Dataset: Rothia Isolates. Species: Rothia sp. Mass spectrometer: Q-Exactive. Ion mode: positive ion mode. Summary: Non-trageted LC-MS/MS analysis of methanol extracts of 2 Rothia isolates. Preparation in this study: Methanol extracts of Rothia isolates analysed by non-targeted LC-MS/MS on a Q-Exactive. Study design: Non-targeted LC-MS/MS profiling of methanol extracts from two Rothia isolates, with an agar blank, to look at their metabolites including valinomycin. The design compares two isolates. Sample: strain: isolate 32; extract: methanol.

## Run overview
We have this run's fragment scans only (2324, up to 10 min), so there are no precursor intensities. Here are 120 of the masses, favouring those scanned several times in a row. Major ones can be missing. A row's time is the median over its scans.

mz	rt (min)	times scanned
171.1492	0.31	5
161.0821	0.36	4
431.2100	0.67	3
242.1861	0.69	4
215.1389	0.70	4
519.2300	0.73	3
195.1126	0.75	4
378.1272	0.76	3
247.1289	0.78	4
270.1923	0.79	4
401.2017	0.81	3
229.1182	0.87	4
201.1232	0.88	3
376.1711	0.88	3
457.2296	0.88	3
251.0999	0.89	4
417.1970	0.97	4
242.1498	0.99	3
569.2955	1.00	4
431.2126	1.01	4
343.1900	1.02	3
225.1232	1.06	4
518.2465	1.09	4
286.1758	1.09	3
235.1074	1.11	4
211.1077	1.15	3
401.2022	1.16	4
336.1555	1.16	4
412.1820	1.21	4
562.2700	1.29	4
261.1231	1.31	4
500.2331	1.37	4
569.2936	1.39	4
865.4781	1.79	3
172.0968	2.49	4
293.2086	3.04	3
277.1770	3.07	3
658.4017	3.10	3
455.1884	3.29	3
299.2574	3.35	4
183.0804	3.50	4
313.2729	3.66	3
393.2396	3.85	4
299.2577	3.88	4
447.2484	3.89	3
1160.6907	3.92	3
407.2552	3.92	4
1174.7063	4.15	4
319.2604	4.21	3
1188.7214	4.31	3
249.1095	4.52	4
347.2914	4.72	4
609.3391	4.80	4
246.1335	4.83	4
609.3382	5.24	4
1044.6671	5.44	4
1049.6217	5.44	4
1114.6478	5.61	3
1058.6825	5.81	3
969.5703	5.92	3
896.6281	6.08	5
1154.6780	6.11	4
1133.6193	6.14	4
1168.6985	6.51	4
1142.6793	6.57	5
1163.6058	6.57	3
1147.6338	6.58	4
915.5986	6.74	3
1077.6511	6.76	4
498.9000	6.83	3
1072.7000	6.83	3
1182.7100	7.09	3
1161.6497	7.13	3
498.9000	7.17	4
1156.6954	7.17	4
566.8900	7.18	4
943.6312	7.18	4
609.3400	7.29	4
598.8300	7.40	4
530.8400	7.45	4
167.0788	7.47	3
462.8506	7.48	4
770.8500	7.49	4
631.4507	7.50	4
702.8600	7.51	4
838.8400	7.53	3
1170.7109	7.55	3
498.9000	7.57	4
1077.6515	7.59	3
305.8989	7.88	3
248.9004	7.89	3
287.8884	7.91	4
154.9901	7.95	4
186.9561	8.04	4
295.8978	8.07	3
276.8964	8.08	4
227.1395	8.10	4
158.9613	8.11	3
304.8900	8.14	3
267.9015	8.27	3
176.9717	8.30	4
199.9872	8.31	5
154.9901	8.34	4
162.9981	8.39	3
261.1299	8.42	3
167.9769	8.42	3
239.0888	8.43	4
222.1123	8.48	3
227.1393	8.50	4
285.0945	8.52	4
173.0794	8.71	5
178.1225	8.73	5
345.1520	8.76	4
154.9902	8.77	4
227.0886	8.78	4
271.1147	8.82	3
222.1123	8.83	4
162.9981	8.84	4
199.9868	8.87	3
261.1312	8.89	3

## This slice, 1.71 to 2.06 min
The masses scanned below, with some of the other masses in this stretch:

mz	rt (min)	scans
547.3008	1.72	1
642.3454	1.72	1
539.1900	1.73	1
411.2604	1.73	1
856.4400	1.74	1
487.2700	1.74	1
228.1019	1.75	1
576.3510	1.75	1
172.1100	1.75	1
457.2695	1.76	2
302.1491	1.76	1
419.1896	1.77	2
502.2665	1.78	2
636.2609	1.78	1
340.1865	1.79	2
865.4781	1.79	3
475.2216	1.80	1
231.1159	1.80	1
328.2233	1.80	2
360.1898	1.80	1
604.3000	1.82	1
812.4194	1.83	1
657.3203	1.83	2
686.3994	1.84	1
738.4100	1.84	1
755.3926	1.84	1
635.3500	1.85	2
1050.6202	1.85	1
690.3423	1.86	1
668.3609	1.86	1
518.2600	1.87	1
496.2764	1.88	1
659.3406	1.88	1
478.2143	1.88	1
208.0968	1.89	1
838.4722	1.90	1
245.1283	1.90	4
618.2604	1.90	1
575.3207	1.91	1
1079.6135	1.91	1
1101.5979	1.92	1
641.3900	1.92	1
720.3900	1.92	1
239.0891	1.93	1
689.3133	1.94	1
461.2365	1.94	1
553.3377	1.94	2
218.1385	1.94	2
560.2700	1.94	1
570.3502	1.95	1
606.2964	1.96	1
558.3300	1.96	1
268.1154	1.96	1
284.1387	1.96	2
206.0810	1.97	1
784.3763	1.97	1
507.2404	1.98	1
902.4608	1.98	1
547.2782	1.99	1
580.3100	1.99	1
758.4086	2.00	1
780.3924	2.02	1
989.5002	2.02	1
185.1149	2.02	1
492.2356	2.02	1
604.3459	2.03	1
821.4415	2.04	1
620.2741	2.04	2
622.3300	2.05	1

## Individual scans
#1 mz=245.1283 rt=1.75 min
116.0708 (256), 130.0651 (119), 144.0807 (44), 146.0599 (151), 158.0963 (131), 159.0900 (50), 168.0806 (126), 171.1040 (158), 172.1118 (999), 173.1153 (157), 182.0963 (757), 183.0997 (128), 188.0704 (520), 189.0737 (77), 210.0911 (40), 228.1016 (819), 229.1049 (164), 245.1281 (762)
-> Composition C14H17N2O2+; not identified further. Confidence 1.00. Likely class: Harmala alkaloids. Possibly formed in the source.
Peaks: 116.0708 C5H10NO2+; 130.0651 C9H8N+; 144.0807 C10H10N+; 146.0599 C9H8NO+ (loss of C5H9NO); 158.0963 C11H12N+ (loss of C3H5NO2); 168.0806 C12H10N+ (loss of C2H7NO2); 171.1040 C12H13N+•; 172.1118 C12H14N+ (loss of C2H3NO2); 182.0963 C13H12N+ (loss of CH5NO2); 188.0704 C11H10NO2+ (loss of C3H7N); 210.0911 C14H12NO+ (loss of H2O + NH3); 228.1016 C14H14NO2+ (loss of NH3); 245.1281 precursor

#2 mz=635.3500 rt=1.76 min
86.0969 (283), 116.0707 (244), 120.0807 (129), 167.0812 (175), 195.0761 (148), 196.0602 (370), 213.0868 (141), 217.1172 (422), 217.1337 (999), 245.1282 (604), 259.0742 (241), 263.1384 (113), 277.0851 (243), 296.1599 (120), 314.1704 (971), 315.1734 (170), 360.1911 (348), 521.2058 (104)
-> By mass alone: 167.0812 C8H11N2O2+, 120.0807 C8H10N+, 116.0707 C5H10NO2+, 86.0969 C5H12N+.

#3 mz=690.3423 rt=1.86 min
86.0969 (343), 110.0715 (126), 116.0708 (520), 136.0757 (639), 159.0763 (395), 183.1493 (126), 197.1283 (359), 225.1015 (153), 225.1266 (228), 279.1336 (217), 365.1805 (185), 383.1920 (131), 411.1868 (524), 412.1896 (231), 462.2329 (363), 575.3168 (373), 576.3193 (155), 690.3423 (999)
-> Likely formula C30H49N7O10 ([M+Na]+, ion C30H49N7NaO10+). Confidence 0.93. Likely class: Peptidomimetics. Another ion of the same compound would help confirm this.
Peaks: 86.0969 C5H12N+; 110.0715 C5H8N3+; 116.0708 C5H10NO2+; 136.0757 C8H10NO+; 159.0763 C6H11N2O3+; 183.1493 C10H19N2O+; 197.1283 C10H17N2O2+; 225.1015 C14H13N2O+; 225.1266 C16H17O+; 411.1868 C18H27N4O7+; 690.3423 precursor

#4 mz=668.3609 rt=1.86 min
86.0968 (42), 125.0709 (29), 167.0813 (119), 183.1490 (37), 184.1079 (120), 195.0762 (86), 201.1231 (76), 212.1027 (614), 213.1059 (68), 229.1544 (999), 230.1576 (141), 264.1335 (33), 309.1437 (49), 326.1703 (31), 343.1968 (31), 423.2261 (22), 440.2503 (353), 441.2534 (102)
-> Elutes with scan 3, and the two masses fit one molecule, C30H49N7O10, as [M+Na]+ there and [M+H]+ here. The ion is then C30H50N7O10+.
Peaks: 86.0968 C5H12N+; 167.0813 C8H11N2O2+; 184.1079 C8H14N3O2+; 195.0762 C9H11N2O3+; 201.1231 C9H17N2O3+; 212.1027 C9H14N3O3+; 229.1544 C11H21N2O3+; 309.1437 C15H21N2O5+

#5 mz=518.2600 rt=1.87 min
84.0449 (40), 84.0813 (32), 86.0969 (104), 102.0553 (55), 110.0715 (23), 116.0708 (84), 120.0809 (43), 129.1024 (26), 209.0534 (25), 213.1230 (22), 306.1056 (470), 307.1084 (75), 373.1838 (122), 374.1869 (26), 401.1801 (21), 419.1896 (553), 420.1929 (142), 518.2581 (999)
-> Likely formula C23H37N5O7 ([M+Na]+, ion C23H37N5NaO7+). Confidence 0.96.
Peaks: 84.0449 C4H6NO+; 84.0813 C5H10N+; 86.0969 C5H12N+; 102.0553 C4H8NO2+; 110.0715 C5H8N3+; 116.0708 C5H10NO2+; 120.0809 C8H10N+; 129.1024 C6H13N2O+; 209.0534 C7H10N2NaO4+; 306.1056 C12H17N3NaO5+; 373.1838 C17H26N4NaO4+; 419.1896 C18H28N4NaO6+ (loss of C5H9NO); 518.2581 precursor

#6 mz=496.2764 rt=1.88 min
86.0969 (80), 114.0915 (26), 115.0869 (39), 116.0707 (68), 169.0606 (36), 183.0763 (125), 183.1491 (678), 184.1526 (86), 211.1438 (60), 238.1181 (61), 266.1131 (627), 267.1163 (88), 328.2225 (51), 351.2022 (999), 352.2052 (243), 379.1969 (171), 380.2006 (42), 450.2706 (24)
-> Comes out with scan 5, and the two masses fit one molecule, C23H37N5O7, as [M+Na]+ there and [M+H]+ here. The ion is then C23H38N5O7+.
Candidates for C23H37N5O7 [M+H]+, with the chance of each: CCC(C)C(NC(=O)C1CCCN1C(=O)CNC(=O)C1CCC(=O)N1)C(=O)NC(C(=O)O)C(C)C (in silico): 15%; CC(C)CC(NC(=O)C1CCCN1C(=O)CNC(=O)C1CCC(=O)N1)C(=O)NC(C(=O)O)C(C)C (in silico): 4%; none of these: 81%
Peaks: 86.0969 C5H12N+; 116.0707 C5H10NO2+; 183.0763 C8H11N2O3+; 183.1491 C10H19N2O+; 211.1438 C11H19N2O2+; 238.1181 C11H16N3O3+; 266.1131 C12H16N3O4+; 328.2225 C16H30N3O4+; 351.2022 C17H27N4O4+; 379.1969 C18H27N4O5+

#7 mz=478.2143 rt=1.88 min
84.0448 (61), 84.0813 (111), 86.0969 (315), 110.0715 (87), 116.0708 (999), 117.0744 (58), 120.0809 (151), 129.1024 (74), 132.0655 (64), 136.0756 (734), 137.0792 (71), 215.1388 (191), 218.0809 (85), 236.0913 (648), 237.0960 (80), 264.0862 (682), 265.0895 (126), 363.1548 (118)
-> By mass alone: 136.0756 C8H10NO+, 132.0655 C5H10NO3+, 129.1024 C6H13N2O+, 120.0809 C8H10N+, 116.0708 C5H10NO2+, 110.0715 C5H8N3+, 86.0969 C5H12N+, 84.0813 C5H10N+, 84.0448 C4H6NO+.

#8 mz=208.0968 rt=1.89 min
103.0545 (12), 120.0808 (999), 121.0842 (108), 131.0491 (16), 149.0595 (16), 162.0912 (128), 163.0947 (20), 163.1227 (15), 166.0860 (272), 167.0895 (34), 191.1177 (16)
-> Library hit: N-acetylphenylalanine; C11H13NO3; [M+H]+; CC(=O)NC(Cc1ccccc1)C(=O)O.
Peaks: 103.0545 C8H7+; 120.0808 C8H10N+ phenylalanine immonium; 131.0491 C9H7O+ (loss of C2H7NO2); 149.0595 C9H9O2+ (piece *C(Cc1ccccc1)C(=O)O); 162.0912 C10H12NO+ (loss of CH2O2); 166.0860 C9H12NO2+ (loss of C2H2O)

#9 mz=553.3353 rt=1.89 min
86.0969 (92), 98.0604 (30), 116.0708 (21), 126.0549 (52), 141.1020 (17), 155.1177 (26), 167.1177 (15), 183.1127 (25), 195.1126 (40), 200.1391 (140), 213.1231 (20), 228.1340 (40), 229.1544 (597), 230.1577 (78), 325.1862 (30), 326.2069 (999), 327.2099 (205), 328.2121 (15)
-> [M+H]+ of C26H44N6O7; a weak lead is CCC(C)C(NC(=O)C(N)CC(N)=O)C(=O)N1CCCC1C(=O)N1CCCC1C(=O)NC(CC(C)C)C(=O)O or something close to it. Confidence 0.52. Likely class: Polypeptides.
Peaks: 86.0969 C5H12N+; 126.0549 C6H8NO2+; 195.1126 C10H15N2O2+; 200.1391 C9H18N3O2+; 228.1340 C10H18N3O3+; 229.1544 C11H21N2O3+; 326.2069 C16H28N3O4+

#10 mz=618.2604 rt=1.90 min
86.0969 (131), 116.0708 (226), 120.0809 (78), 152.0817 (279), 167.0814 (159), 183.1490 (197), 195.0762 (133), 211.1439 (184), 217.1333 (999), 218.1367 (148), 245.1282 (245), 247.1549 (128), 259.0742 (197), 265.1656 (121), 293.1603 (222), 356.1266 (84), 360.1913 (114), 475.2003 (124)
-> By mass alone: 167.0814 C8H11N2O2+, 152.0817 C7H10N3O+, 120.0809 C8H10N+, 116.0708 C5H10NO2+, 86.0969 C5H12N+.

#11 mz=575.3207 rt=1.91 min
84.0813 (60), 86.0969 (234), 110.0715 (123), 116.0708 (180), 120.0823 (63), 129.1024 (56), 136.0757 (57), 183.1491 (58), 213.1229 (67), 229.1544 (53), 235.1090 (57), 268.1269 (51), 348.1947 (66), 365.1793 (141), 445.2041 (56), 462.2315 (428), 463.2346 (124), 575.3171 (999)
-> Elutes with scan 9, and together they fit one molecule, C26H44N6O7, as [M+H]+ there and [M+Na]+ here. Going by this scan only: By mass alone: 136.0757 C8H10NO+, 129.1024 C6H13N2O+, 116.0708 C5H10NO2+, 110.0715 C5H8N3+, 86.0969 C5H12N+, 84.0813 C5H10N+.

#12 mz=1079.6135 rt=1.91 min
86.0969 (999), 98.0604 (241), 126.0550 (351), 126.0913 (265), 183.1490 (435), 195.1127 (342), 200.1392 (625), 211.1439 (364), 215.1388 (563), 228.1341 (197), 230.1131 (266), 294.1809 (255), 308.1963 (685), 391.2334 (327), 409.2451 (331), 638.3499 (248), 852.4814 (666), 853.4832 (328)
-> [M+H]+ of C49H82N12O15; a weak lead is CCC(C)C(NC(=O)C(N)CC(N)=O)C(=O)N1CCCC1C(=O)N1CCCC1C(=O)NC(CC(C)C)C(=O)NC(C(=O)NC(CCC(N)=O)C(=O)NC(C(=O)N1CCCC1C(=O)NC(C(=O)O)C(C)C)C(C)O)C(C)O or something close to it. Confidence 0.51.
Candidates for C49H82N12O15 [M+H]+, with the chance of each: CCC(C)C(NC(=O)C(N)CC(N)=O)C(=O)N1CCCC1C(=O)N1CCCC1C(=O)NC(CC(C)C)C(=O)NC(C(=O)NC(CCC(N)=O)C(=O)NC(C(=O)N1CCCC1C(=O)NC(C(=O)O)C(C)C)C(C)O)C(C)O: 29%; none of these: 71%
Peaks: 86.0969 C5H12N+; 98.0604 C5H8NO+; 126.0550 C6H8NO2+; 126.0913 C7H12NO+; 183.1490 C10H19N2O+; 195.1127 C10H15N2O2+; 200.1392 C9H18N3O2+; 211.1439 C11H19N2O2+; 215.1388 C10H19N2O3+; 228.1341 C10H18N3O3+; 230.1131 C9H16N3O4+; 294.1809 C15H24N3O3+; 308.1963 C16H26N3O3+

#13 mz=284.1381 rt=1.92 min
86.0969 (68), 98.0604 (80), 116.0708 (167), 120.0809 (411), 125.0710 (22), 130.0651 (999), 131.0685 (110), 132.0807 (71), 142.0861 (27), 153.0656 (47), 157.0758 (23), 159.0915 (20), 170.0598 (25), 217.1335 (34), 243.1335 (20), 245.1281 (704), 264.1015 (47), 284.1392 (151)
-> Likely cyclo(L-Trp-L-Pro), O=C1NC(Cc2c[nH]c3ccccc23)C(=O)N2CCCC12 or a close isomer (C16H17N3O2, [M+H]+). Confidence 0.80. Likely class: Carboxylic acids and derivatives.
Peaks: 86.0969 C5H12N+; 98.0604 C5H8NO+; 116.0708 C5H10NO2+; 120.0809 C8H10N+; 130.0651 C9H8N+; 132.0807 C9H10N+; 153.0656 C7H9N2O2+; 245.1281 C14H17N2O2+ (loss of C2HN); 284.1392 precursor

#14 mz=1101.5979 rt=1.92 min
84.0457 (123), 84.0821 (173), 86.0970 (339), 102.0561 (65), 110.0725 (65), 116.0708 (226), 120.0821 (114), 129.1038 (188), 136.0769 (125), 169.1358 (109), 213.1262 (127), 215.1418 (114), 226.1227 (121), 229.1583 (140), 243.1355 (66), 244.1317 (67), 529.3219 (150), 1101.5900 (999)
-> Appears at about the same time as scan 12, and the two masses fit one molecule, C49H82N12O15, as [M+H]+ there and [M+Na]+ here. From this scan alone: By mass alone: 116.0708 C5H10NO2+, 86.0970 C5H12N+.

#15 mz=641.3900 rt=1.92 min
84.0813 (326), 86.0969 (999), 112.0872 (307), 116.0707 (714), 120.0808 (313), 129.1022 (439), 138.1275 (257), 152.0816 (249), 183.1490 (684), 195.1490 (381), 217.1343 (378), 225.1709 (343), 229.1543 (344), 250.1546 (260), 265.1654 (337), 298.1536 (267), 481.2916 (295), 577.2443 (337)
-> By mass alone: 152.0816 C7H10N3O+, 138.1275 C9H16N+, 129.1022 C6H13N2O+, 120.0808 C8H10N+, 116.0707 C5H10NO2+, 112.0872 C5H10N3+, 86.0969 C5H12N+, 84.0813 C5H10N+. Formula candidates: C35H53N4O7+ 0.23.

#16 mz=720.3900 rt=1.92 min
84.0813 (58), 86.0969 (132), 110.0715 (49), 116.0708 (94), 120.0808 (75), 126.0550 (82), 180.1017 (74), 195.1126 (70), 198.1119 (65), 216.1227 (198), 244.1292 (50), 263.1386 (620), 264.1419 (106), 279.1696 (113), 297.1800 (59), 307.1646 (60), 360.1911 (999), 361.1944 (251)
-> Tentative composition C34H54N7O10+. Another ion of the same compound would help confirm this. Confidence 0.57.
Peaks: 84.0813 C5H10N+; 86.0969 C5H12N+; 110.0715 C5H8N3+; 116.0708 C5H10NO2+; 120.0808 C8H10N+; 126.0550 C6H8NO2+; 180.1017 C10H14NO2+; 195.1126 C10H15N2O2+; 198.1119 C10H16NO3+; 216.1227 C10H18NO4+; 244.1292 C10H18N3O4+; 263.1386 C14H19N2O3+; 279.1696 C15H23N2O3+; 297.1800 C15H25N2O4+; 307.1646 C16H23N2O4+; 360.1911 C19H26N3O4+

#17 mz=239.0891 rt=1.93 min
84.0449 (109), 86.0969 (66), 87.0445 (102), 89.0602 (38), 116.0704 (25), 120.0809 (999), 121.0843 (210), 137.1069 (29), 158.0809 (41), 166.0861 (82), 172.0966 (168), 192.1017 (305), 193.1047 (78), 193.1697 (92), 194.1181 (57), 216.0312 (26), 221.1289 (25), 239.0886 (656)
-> By mass alone: 172.0966 C8H14NO3+, 120.0809 C8H10N+, 87.0445 C4H7O2+, 86.0969 C5H12N+, 84.0449 C4H6NO+.

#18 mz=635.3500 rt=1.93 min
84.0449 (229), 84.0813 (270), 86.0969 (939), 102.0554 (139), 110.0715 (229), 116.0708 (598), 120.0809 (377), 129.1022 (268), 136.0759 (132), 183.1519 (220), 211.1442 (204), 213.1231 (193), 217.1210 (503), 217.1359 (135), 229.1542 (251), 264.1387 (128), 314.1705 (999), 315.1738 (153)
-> By mass alone: 136.0759 C8H10NO+, 129.1022 C6H13N2O+, 120.0809 C8H10N+, 116.0708 C5H10NO2+, 110.0715 C5H8N3+, 102.0554 C4H8NO2+, 86.0969 C5H12N+, 84.0813 C5H10N+, 84.0449 C4H6NO+.

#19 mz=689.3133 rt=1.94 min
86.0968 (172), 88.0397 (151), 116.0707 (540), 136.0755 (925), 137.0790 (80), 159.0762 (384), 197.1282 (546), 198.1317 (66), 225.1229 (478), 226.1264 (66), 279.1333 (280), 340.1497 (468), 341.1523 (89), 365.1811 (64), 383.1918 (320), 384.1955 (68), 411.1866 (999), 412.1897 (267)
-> Likely formula C32H44N6O11 ([M+H]+, ion C32H45N6O11+). Confidence 0.97.
Peaks: 86.0968 C5H12N+; 88.0397 C3H6NO2+; 116.0707 C5H10NO2+; 136.0755 C8H10NO+; 159.0762 C6H11N2O3+; 197.1282 C10H17N2O2+; 225.1229 C11H17N2O3+; 279.1333 C14H19N2O4+; 340.1497 C15H22N3O6+

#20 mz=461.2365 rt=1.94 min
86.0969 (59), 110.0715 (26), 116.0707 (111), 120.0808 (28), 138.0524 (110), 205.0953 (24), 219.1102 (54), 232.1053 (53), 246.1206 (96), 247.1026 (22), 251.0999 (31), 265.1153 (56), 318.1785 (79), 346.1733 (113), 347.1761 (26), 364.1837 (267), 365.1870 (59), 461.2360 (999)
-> Likely formula C21H34N4O6 ([M+Na]+, ion C21H34N4NaO6+). Confidence 0.98.
Peaks: 86.0969 C5H12N+; 110.0715 C5H8N3+; 116.0707 C5H10NO2+; 120.0808 C8H10N+; 138.0524 C5H9NNaO2+; 205.0953 C9H14N2NaO2+; 219.1102 C10H16N2NaO2+; 232.1053 C10H15N3NaO2+; 246.1206 C11H17N3NaO2+; 251.0999 C10H16N2NaO4+; 265.1153 C11H18N2NaO4+; 318.1785 C15H25N3NaO3+; 346.1733 C16H25N3NaO4+; 364.1837 C16H27N3NaO5+ (loss of C5H7NO); 461.2360 precursor

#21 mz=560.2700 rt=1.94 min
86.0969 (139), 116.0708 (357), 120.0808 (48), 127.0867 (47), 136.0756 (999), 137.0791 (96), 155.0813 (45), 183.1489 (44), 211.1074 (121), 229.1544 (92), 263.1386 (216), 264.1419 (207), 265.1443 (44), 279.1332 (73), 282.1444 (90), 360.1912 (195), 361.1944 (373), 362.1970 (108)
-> Likely formula C27H37N5O8 ([M+H]+, ion C27H38N5O8+). Confidence 0.87.
Peaks: 86.0969 C5H12N+; 116.0708 C5H10NO2+; 120.0808 C8H10N+; 127.0867 C6H11N2O+; 136.0756 C8H10NO+; 155.0813 C7H11N2O2+; 183.1489 C10H19N2O+; 211.1074 C10H15N2O3+; 229.1544 C11H21N2O3+; 263.1386 C14H19N2O3+; 279.1332 C14H19N2O4+; 282.1444 C13H20N3O4+; 360.1912 C19H26N3O4+; 361.1944 C14H27N5O6+•

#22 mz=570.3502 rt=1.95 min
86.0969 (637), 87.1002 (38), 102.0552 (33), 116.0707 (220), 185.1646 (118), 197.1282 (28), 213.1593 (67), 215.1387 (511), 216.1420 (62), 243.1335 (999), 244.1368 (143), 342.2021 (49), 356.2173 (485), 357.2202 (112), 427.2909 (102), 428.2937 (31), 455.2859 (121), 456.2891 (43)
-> Likely formula C27H47N5O8 ([M+H]+, ion C27H48N5O8+). Confidence 0.98.
Peaks: 86.0969 C5H12N+; 116.0707 C5H10NO2+; 185.1646 C10H21N2O+; 213.1593 C11H21N2O2+; 215.1387 C10H19N2O3+; 243.1335 C11H19N2O4+; 342.2021 C16H28N3O5+; 356.2173 C17H30N3O5+; 427.2909 C21H39N4O5+; 455.2859 C22H39N4O6+

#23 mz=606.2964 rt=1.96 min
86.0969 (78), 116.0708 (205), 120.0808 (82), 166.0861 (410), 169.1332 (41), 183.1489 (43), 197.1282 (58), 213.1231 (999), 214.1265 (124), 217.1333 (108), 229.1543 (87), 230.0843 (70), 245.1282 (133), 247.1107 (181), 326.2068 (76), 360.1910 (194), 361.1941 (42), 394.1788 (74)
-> Likely formula C29H43N5O7S ([M+H]+, ion C29H44N5O7S+). Confidence 0.83.
Peaks: 86.0969 C5H12N+; 116.0708 C5H10NO2+; 120.0808 C8H10N+; 166.0861 C9H12NO2+; 169.1332 C9H17N2O+; 183.1489 C10H19N2O+; 197.1282 C10H17N2O2+; 213.1231 C10H17N2O3+; 217.1333 C13H17N2O+; 229.1543 C11H21N2O3+; 230.0843 C10H16NO3S+; 245.1282 C14H17N2O2+; 247.1107 C10H19N2O3S+; 326.2068 C16H28N3O4+

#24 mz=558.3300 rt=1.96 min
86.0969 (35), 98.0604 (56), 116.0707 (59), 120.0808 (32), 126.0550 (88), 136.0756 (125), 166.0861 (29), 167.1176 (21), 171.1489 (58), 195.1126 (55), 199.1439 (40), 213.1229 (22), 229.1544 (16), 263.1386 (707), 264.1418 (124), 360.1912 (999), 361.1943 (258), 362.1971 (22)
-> Likely CC(C)C(N)C(=O)NC(C(=O)N1CCCC1C(=O)N1CCCC1C(=O)NC(Cc1ccccc1)C(=O)O)C(C)C or a close isomer (C29H43N5O6, [M+H]+). Confidence 0.78.
Peaks: 98.0604 C5H8NO+; 116.0707 C5H10NO2+; 126.0550 C6H8NO2+; 136.0756 C8H10NO+; 171.1489 C9H19N2O+; 195.1126 C10H15N2O2+; 263.1386 C14H19N2O3+; 360.1912 C19H26N3O4+

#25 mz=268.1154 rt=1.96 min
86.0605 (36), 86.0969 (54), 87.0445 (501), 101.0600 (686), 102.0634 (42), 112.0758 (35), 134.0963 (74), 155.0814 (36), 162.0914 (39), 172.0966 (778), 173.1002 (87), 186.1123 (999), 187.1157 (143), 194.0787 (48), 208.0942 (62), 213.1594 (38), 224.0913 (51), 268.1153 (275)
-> By mass alone: 172.0966 C8H14NO3+, 101.0600 C5H9O2+, 87.0445 C4H7O2+, 86.0969 C5H12N+. Formula candidates: C11H19NNaO5+ 0.10.

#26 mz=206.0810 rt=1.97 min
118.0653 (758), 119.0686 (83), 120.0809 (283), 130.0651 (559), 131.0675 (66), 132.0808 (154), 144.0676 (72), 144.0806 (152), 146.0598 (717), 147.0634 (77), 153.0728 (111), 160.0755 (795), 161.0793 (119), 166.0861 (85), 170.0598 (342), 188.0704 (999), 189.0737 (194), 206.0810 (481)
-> Level 2: Indolelactic acid | C11H11NO3 | [M+H]+ | [nH]1cc(CC(O)C(=O)O)c2ccccc12 A positional isomer or stereoisomer could give the same spectrum.
Peaks: 118.0653 C8H8N+ (piece *c1c[nH]c2ccccc12); 130.0651 C9H8N+ indolylmethyl (quinolinium); 132.0808 C9H10N+ (piece *Cc1c[nH]c2ccccc12); 144.0806 C10H10N+ (loss of CH2O3); 146.0598 C9H8NO+ (loss of C2H4O2); 160.0755 C10H10NO+ (loss of CH2O2); 170.0598 C11H8NO+ (loss of 2 H2O); 188.0704 C11H10NO2+ (loss of H2O); 206.0810 precursor

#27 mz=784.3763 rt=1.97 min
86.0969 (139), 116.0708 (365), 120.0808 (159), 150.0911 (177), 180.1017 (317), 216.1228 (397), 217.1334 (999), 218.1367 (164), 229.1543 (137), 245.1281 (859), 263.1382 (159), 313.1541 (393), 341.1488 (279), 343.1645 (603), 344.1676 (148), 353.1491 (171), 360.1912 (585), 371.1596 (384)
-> Likely formula C39H53N5O12 ([M+H]+, ion C39H54N5O12+). Confidence 0.88.
Candidates for C39H53N5O12 [M+H]+, with the chance of each: CC(C)C(NCC(=O)C(O)C(O)C(O)CO)C(=O)NC(Cc1ccc(O)cc1)C(=O)N1CCCC1C(=O)NC(Cc1ccccc1)C(=O)N1CCCC1C(=O)O (in silico): 12%; CC(C)C(NC(=O)C(Cc1ccc(O)cc1)NCC(=O)C(O)C(O)C(O)CO)C(=O)N1CCCC1C(=O)NC(Cc1ccccc1)C(=O)N1CCCC1C(=O)O (in silico): 3%; none of these: 85%
Peaks: 86.0969 C5H12N+; 116.0708 C5H10NO2+; 120.0808 C8H10N+; 150.0911 C9H12NO+; 180.1017 C10H14NO2+; 216.1228 C10H18NO4+; 217.1334 C13H17N2O+; 229.1543 C11H21N2O3+; 245.1281 C14H17N2O2+; 263.1382 C14H19N2O3+; 313.1541 C18H21N2O3+; 341.1488 C19H21N2O4+; 343.1645 C19H23N2O4+; 353.1491 C20H21N2O4+; 360.1912 C19H26N3O4+; 371.1596 C20H23N2O5+

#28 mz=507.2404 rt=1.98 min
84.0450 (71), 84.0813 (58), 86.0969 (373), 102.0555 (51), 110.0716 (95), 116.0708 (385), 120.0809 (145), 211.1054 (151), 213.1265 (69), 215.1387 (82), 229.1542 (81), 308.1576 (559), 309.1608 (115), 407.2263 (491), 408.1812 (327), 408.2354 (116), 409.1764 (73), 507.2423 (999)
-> By mass alone: 120.0809 C8H10N+, 116.0708 C5H10NO2+, 110.0716 C5H8N3+, 102.0555 C4H8NO2+, 86.0969 C5H12N+, 84.0813 C5H10N+.

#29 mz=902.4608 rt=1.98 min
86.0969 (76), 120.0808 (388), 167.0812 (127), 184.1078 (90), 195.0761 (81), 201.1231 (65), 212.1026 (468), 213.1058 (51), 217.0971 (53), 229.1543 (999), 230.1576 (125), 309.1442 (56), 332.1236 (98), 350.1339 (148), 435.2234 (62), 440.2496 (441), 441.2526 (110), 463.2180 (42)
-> Composition C42H64N9O13+; not identified further. Confidence 0.93. Likely class: Peptidomimetics.
Peaks: 86.0969 C5H12N+; 120.0808 C8H10N+; 167.0812 C8H11N2O2+; 184.1078 C8H14N3O2+; 195.0761 C9H11N2O3+; 201.1231 C9H17N2O3+; 212.1026 C9H14N3O3+; 217.0971 C12H13N2O2+; 229.1543 C11H21N2O3+; 309.1442 C15H21N2O5+; 332.1236 C16H18N3O5+; 350.1339 C16H20N3O6+

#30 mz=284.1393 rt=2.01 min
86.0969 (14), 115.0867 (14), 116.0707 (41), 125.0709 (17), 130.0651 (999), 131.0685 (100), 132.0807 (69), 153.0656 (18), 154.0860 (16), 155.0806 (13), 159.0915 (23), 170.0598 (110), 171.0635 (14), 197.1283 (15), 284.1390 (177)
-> Level 2: cyclo(L-Trp-L-Pro) | C16H17N3O2 | [M+H]+ | O=C1NC(Cc2c[nH]c3ccccc23)C(=O)N2CCCC12. Class: Carboxylic acids and derivatives.
Peaks: 115.0867 C5H11N2O+; 125.0709 C6H9N2O+; 130.0651 C9H8N+ indolylmethyl (quinolinium); 132.0807 C9H10N+ (piece *Cc1c[nH]c2ccccc12); 153.0656 C7H9N2O2+ (piece *C1NC(=O)C2CCCN2C1=O); 155.0806 C7H11N2O2+ (piece *C1NC(=O)C2CCCN2C1=O); 159.0915 C10H11N2+ tryptophan immonium; 170.0598 C11H8NO+; 284.1390 precursor

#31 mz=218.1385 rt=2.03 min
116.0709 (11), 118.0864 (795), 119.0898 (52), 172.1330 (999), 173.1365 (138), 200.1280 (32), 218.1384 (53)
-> Composition C10H20NO4+; not identified further. Possibly formed in the source. Confidence 1.00.
Peaks: 118.0864 C5H12NO2+; 172.1330 C9H18NO2+ (loss of CH2O2); 218.1384 precursor

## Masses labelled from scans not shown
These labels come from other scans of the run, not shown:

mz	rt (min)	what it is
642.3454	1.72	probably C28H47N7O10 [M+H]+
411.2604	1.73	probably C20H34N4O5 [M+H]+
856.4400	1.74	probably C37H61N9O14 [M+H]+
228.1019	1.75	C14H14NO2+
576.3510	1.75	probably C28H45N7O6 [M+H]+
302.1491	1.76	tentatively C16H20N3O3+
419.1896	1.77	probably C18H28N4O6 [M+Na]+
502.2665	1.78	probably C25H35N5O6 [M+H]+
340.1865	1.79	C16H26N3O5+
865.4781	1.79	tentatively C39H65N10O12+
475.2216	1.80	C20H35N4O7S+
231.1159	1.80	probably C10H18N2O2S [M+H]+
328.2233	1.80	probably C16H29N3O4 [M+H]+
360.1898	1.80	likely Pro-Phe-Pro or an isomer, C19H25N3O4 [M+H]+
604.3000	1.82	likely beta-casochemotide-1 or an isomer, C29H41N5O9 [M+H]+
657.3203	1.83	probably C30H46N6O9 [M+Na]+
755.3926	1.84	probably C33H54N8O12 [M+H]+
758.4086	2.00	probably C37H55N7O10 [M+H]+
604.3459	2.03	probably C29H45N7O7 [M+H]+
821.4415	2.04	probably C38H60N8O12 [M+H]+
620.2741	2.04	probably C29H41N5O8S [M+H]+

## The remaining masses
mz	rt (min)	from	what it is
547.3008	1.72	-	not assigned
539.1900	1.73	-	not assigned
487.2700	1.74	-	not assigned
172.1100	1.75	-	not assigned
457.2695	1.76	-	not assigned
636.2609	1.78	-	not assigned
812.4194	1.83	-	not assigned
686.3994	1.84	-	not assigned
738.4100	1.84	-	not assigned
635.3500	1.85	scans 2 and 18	not assigned
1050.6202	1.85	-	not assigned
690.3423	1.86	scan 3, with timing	probably [M+Na]+ of the molecule that gives 668.3609 (C30H49N7O10)
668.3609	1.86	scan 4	probably C30H49N7O10 [M+H]+
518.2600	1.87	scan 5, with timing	probably [M+Na]+ of the molecule that gives 496.2764 (C23H37N5O7)
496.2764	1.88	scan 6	probably C23H37N5O7 [M+H]+
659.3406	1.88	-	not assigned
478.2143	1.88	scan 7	not assigned
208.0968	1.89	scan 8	putatively N-acetylphenylalanine, C11H13NO3 [M+H]+
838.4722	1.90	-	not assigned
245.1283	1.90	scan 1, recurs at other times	C14H17N2O2+ (perhaps background, or a peak's tail)
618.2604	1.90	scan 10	not assigned
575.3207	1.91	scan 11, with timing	probably [M+Na]+ of the molecule that gives 553.3377 (C26H44N6O7)
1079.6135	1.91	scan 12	tentatively CCC(C)C(NC(=O)C(N)CC(N)=O)C(=O)N1CCCC1C(=O)N1CCCC1C(=O)NC(CC(C)C)C(=O)NC(C(=O)NC(CCC(N)=O)C(=O)NC(C(=O)N1CCCC1C(=O)NC(C(=O)O)C(C)C)C(C)O)C(C)O or an isomer, C49H82N12O15 [M+H]+
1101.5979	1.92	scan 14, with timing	probably [M+Na]+ of the molecule that gives 1079.6135 (C49H82N12O15)
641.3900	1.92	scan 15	not assigned
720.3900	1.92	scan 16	tentatively C34H54N7O10+
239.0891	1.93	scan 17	not assigned
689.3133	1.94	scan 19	probably C32H44N6O11 [M+H]+
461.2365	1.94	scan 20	probably C21H34N4O6 [M+Na]+
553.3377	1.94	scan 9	tentatively CCC(C)C(NC(=O)C(N)CC(N)=O)C(=O)N1CCCC1C(=O)N1CCCC1C(=O)NC(CC(C)C)C(=O)O or an isomer, C26H44N6O7 [M+H]+
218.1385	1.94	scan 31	C10H20NO4+
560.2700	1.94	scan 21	probably C27H37N5O8 [M+H]+
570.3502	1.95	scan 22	probably C27H47N5O8 [M+H]+
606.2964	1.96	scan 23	probably C29H43N5O7S [M+H]+
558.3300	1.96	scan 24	likely CC(C)C(N)C(=O)NC(C(=O)N1CCCC1C(=O)N1CCCC1C(=O)NC(Cc1ccccc1)C(=O)O)C(C)C or an isomer, C29H43N5O6 [M+H]+
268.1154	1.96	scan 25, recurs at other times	not assigned (perhaps background, or a peak's tail)
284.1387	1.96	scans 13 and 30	likely cyclo(L-Trp-L-Pro) or an isomer, C16H17N3O2 [M+H]+
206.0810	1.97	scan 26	putatively Indolelactic acid, C11H11NO3 [M+H]+
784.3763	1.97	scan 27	probably C39H53N5O12 [M+H]+
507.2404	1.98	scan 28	not assigned
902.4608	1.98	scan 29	C42H64N9O13+
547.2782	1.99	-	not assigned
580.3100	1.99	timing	probably [M+Na]+ of the molecule that gives 558.3300 (C29H43N5O6)
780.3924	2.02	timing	probably [M+Na]+ of the molecule that gives 758.4086 (C37H55N7O10)
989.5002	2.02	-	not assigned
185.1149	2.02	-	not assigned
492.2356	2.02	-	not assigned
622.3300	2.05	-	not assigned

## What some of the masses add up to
- At 1.86 min, 2 masses probably come from one molecule, C30H49N7O10: 668.3609 [M+H]+ and 690.3423 [M+Na]+.
- At 1.88 min, 2 masses probably come from one molecule, C23H37N5O7: 496.2764 [M+H]+ and 518.2600 [M+Na]+.
- At 1.91 min, 2 masses probably come from one molecule, tentatively CCC(C)C(NC(=O)C(N)CC(N)=O)C(=O)N1CCCC1C(=O)N1CCCC1C(=O)NC(CC(C)C)C(=O)NC(C(=O)NC(CCC(N)=O)C(=O)NC(C(=O)N1CCCC1C(=O)NC(C(=O)O)C(C)C)C(C)O)C(C)O or an isomer (C49H82N12O15): 1079.6135 [M+H]+ and 1101.5979 [M+Na]+.
- At 1.94 min, 2 masses probably come from one molecule, tentatively CCC(C)C(NC(=O)C(N)CC(N)=O)C(=O)N1CCCC1C(=O)N1CCCC1C(=O)NC(CC(C)C)C(=O)O or an isomer (C26H44N6O7): 553.3377 [M+H]+ and 575.3207 [M+Na]+.
- At 1.96 min, 2 masses probably come from one molecule, likely CC(C)C(N)C(=O)NC(C(=O)N1CCCC1C(=O)N1CCCC1C(=O)NC(Cc1ccccc1)C(=O)O)C(C)C or an isomer (C29H43N5O6): 558.3300 [M+H]+ and 580.3100 [M+Na]+.
- At 2.00 min, 2 masses probably come from one molecule, C37H55N7O10: 758.4086 [M+H]+ and 780.3924 [M+Na]+.